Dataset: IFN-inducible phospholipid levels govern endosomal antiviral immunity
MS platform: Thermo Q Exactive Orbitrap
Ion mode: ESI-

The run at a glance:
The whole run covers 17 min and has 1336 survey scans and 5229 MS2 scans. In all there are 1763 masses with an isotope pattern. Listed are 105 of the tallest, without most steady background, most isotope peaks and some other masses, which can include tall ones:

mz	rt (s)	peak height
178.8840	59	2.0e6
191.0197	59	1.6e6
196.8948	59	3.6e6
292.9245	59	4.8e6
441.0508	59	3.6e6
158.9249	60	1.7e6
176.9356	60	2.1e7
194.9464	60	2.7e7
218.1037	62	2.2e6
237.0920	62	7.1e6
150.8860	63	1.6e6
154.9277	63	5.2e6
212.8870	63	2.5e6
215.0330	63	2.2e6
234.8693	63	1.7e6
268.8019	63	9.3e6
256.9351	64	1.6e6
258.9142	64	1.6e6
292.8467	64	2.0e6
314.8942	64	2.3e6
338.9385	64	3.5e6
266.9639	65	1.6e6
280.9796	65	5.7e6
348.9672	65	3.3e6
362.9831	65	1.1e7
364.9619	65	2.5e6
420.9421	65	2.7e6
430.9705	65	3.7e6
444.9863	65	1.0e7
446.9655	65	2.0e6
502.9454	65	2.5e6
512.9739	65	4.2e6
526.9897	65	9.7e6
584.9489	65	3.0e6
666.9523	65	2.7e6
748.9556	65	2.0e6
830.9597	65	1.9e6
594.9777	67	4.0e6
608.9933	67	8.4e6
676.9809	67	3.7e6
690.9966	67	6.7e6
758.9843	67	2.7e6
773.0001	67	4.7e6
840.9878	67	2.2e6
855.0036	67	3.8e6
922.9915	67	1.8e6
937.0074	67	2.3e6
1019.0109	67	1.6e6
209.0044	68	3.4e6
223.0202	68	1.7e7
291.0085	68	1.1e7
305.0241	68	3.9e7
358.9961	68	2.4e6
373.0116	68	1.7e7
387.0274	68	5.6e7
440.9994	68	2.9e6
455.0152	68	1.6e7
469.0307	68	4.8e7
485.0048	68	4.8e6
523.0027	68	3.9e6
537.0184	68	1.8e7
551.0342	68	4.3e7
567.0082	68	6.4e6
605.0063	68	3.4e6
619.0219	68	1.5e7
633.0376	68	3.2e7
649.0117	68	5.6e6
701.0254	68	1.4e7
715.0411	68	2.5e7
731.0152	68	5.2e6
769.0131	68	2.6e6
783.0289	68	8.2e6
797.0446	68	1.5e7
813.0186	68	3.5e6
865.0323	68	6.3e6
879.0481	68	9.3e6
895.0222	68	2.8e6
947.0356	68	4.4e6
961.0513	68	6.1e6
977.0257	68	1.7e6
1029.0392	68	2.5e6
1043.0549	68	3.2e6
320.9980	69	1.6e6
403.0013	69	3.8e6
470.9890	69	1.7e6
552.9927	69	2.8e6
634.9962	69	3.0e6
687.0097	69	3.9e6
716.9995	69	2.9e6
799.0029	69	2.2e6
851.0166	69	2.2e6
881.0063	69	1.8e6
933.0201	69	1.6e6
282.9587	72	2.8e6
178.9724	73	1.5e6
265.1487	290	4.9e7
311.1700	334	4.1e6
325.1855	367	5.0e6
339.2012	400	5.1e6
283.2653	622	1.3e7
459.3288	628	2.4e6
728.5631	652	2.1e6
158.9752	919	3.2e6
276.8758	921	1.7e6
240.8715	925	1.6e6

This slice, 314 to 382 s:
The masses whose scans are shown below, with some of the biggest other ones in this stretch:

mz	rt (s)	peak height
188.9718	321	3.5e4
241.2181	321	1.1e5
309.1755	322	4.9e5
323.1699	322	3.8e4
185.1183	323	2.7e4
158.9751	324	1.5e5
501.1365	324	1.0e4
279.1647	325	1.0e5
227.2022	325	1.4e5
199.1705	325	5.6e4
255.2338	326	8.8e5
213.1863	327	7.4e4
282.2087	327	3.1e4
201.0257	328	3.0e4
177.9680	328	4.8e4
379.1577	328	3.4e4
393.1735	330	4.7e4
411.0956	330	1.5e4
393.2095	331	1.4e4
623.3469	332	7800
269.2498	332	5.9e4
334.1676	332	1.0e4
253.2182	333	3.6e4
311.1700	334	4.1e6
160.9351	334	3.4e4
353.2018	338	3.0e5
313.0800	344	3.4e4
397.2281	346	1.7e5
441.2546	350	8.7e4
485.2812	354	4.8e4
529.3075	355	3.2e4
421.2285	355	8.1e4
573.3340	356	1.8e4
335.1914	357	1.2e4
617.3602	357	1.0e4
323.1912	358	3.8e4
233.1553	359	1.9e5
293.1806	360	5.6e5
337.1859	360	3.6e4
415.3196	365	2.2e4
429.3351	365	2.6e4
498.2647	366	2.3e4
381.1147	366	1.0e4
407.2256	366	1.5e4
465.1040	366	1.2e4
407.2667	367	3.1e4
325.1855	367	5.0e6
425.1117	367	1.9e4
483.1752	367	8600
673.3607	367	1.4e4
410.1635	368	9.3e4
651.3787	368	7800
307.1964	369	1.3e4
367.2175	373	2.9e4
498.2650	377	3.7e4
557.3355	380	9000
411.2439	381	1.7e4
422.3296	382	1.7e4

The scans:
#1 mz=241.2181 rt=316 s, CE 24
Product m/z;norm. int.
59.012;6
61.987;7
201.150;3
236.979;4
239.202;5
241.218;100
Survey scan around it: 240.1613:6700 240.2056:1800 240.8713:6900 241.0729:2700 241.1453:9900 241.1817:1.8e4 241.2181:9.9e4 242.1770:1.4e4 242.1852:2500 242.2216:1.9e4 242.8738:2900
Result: Composition C15H29O2-; not identified further. This scan alone may not settle the call.

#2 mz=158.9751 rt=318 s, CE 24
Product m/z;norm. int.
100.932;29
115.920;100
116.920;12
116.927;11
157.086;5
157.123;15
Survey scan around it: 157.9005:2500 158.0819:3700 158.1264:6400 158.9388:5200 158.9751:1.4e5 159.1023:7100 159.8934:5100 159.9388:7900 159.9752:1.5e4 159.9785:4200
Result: Likely inorganic or metal-containing ion. (p = 0.80)

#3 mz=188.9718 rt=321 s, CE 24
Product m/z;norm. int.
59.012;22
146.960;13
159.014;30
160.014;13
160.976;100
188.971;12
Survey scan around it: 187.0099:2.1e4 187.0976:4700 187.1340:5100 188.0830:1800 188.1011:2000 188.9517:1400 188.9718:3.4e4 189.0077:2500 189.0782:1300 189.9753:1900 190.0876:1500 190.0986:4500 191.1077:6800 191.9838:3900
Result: Precursor loses CO to 160.976, C2H2O to 146.960.

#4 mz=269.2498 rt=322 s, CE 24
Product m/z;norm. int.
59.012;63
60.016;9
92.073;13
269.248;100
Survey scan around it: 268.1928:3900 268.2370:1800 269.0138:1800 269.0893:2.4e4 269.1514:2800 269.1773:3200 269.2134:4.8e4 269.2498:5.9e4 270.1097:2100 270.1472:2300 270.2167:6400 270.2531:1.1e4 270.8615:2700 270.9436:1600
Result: Ion C17H33O2-, likely [M-H]- of C17H34O2; structure open. This scan alone may not settle the call. (p = 0.89) The spectrum may be mixed.
Peaks:
  m/z 269.248 precursor
  m/z 59.012 C2H3O2-
Ranked candidates for C17H34O2 [M-H]-:
  17-hydroxyheptadecanal, O=CCCCCCCCCCCCCCCCCO, p=0.12
  heptadec-4-ene-1,2-diol, CCCCCCCCCCCCC=CCC(O)CO, p=0.07
  17-hydroxyheptadecan-2-one, CC(=O)CCCCCCCCCCCCCCCO, p=0.03
  something else, p=0.78

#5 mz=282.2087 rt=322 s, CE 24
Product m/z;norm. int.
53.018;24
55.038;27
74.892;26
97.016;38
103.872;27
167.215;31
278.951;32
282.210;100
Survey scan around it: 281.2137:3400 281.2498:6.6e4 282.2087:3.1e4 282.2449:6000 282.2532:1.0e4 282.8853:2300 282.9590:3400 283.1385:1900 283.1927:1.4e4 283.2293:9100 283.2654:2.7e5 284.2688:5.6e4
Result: Composition C16H28NO3-; not identified further. This scan alone may not settle the call.

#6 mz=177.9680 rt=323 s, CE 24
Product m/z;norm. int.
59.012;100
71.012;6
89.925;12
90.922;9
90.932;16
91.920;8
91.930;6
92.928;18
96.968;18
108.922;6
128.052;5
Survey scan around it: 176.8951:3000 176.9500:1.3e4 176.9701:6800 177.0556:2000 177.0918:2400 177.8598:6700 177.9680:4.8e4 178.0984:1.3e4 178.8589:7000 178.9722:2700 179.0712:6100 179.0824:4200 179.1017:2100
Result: Likely inorganic or metal-containing ion. (p = 0.80)

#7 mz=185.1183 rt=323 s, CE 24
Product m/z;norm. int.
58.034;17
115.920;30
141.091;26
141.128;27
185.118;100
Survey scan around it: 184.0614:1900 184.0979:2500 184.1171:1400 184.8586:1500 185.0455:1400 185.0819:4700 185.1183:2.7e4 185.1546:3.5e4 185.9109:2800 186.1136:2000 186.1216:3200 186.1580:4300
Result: Best ion formula, uncertain: C10H17O3-. (p = 0.83) The spectrum may be mixed.
Peaks:
  m/z 185.118 precursor
  m/z 141.128 C9H17O- (loss of CO2)
  m/z 141.091 C8H13O2- (loss of C2H4O)

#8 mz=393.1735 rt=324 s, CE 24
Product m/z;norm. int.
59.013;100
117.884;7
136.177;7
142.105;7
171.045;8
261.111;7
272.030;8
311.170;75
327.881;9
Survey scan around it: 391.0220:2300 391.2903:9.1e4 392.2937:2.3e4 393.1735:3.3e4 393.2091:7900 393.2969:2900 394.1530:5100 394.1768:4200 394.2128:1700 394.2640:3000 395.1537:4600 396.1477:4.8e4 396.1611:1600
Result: Formula candidates: C21H26FO6-, score 0.13.

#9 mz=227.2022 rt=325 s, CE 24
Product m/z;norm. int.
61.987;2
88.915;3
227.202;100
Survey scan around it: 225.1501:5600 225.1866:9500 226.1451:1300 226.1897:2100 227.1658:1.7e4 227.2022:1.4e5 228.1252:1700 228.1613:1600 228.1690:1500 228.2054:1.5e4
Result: Composition C14H27O2-; not identified further. This scan alone may not settle the call.

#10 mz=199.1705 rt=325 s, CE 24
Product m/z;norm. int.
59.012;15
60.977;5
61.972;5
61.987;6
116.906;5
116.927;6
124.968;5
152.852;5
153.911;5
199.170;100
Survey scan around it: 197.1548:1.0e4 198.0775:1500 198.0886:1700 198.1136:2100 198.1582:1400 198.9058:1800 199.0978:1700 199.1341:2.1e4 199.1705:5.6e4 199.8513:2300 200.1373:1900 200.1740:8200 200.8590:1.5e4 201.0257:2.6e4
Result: Best ion formula, uncertain: C12H23O2-.

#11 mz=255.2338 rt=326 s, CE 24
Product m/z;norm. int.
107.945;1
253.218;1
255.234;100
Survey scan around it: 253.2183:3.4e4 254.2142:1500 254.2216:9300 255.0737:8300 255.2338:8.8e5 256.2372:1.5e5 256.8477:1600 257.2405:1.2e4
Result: Composition C16H31O2-; not identified further. This scan alone may not settle the call.

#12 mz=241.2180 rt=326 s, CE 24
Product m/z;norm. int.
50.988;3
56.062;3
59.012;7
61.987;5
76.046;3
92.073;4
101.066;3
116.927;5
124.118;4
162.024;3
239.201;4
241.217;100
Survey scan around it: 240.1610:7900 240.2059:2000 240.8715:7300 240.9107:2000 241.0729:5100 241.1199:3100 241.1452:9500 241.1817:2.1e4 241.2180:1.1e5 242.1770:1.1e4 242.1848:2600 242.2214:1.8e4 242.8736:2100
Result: Composition C15H29O2-; not identified further. This scan alone may not settle the call.

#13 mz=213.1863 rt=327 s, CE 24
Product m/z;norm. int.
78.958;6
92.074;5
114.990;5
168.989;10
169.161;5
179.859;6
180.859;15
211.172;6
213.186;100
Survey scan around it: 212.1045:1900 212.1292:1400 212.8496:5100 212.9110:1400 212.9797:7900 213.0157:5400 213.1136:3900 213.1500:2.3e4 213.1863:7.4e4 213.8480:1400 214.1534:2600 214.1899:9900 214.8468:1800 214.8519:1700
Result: Best ion formula, uncertain: C13H25O2-. This scan alone may not settle the call.

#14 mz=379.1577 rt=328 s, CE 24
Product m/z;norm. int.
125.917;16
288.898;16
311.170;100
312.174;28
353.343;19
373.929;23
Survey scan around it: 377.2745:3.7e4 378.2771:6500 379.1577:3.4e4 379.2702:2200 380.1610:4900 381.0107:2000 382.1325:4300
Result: Formula candidates: C20H27O5S-, score 0.14.

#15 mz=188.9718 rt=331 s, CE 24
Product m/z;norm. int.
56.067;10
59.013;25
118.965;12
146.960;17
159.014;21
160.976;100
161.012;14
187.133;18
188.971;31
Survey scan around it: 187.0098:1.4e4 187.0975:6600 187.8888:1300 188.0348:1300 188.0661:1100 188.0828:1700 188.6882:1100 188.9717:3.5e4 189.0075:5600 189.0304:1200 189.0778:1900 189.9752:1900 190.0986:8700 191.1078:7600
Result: Precursor loses CO to 160.976.

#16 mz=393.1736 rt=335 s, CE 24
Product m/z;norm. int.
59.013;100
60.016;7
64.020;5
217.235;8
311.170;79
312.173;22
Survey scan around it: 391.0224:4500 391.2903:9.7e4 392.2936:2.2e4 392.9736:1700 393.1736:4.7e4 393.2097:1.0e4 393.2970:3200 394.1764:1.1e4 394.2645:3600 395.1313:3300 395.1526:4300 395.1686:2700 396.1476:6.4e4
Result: Unassigned.

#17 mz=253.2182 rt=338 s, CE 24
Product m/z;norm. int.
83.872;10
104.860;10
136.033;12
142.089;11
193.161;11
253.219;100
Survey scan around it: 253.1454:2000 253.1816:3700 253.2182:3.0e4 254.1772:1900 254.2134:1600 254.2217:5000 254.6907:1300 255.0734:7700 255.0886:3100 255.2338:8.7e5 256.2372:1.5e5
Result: Best ion formula, uncertain: C16H29O2-. This scan alone may not settle the call.

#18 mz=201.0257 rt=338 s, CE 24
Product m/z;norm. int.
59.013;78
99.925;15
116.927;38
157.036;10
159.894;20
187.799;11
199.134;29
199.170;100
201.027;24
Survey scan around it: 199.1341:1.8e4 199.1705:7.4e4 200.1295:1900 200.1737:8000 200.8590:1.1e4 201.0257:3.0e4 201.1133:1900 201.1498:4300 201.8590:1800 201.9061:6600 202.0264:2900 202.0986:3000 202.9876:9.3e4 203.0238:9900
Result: Precursor loses CO2 to 157.036.

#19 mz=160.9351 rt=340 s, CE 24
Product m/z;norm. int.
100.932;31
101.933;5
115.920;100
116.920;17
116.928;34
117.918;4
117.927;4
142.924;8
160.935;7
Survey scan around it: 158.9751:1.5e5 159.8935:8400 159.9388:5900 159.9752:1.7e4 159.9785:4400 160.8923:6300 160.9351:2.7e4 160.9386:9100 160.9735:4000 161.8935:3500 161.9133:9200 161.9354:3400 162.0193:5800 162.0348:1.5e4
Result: Likely inorganic or metal-containing ion. (p = 0.80) The spectrum may be mixed.

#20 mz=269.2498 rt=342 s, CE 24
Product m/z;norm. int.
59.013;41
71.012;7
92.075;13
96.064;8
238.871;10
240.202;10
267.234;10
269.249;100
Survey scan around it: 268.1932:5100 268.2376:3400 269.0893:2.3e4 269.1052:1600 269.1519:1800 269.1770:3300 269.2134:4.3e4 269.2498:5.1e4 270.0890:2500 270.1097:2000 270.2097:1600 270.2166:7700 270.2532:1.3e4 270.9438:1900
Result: Composition C17H33O2-; not identified further. The spectrum may be mixed.

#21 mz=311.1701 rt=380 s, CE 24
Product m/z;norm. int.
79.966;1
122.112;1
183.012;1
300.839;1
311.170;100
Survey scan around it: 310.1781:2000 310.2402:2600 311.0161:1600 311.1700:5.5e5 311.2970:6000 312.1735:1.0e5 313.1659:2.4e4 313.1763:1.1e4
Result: Best ion formula, uncertain: C17H27O3S-. This scan alone may not settle the call.

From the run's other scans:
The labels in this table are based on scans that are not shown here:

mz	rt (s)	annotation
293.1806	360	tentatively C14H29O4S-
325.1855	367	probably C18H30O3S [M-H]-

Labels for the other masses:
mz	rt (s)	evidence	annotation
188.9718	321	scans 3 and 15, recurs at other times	unassigned (perhaps background, or a peak's tail)
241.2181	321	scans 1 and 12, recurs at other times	probably C15H29O2- (perhaps background, or a peak's tail)
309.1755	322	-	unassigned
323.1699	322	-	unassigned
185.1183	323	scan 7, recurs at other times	tentatively C10H17O3- (the spectrum may be mixed) (perhaps background, or a peak's tail)
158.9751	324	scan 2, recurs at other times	probably an inorganic or metal-containing ion (perhaps background, or a peak's tail)
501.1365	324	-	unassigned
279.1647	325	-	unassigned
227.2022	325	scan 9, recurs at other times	probably C14H27O2- (perhaps background, or a peak's tail)
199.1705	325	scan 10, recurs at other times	tentatively C12H23O2- (perhaps background, or a peak's tail)
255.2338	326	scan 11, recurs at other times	probably C16H31O2- (perhaps background, or a peak's tail)
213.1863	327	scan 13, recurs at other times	tentatively C13H25O2- (perhaps background, or a peak's tail)
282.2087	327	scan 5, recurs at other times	probably C16H28NO3- (perhaps background, or a peak's tail)
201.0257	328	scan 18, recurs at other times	unassigned (perhaps background, or a peak's tail)
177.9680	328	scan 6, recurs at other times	probably an inorganic or metal-containing ion (perhaps background, or a peak's tail)
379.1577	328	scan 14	unassigned
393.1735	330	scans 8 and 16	unassigned
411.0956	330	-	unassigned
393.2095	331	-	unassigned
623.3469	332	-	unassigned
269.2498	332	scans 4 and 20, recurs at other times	probably C17H34O2 [M-H]- (the spectrum may be mixed) (perhaps background, or a peak's tail)
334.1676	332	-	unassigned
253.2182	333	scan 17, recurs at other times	tentatively C16H29O2- (perhaps background, or a peak's tail)
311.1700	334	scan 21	tentatively C17H27O3S-
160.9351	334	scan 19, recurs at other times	probably an inorganic or metal-containing ion (perhaps background, or a peak's tail)
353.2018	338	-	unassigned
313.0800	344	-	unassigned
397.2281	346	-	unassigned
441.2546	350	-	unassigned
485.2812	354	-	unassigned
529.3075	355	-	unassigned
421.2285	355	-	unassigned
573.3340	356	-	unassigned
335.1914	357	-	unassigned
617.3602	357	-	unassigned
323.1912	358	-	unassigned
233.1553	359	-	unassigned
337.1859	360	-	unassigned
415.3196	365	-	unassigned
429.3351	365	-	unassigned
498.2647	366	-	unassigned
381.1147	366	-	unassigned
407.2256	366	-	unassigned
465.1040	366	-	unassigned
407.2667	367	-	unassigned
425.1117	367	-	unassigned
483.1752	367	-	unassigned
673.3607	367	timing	probably [2M+Na-2H]- of the molecule that gives 325.1855 (C18H30O3S)
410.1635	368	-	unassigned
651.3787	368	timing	probably [2M-H]- of the molecule that gives 325.1855 (C18H30O3S)
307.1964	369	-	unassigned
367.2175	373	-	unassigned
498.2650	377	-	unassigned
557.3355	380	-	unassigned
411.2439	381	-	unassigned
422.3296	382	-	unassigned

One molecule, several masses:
- At 367 s, 3 masses probably come from one molecule, C18H30O3S: 325.1855 [M-H]-, 651.3787 [2M-H]- and 673.3607 [2M+Na-2H]-.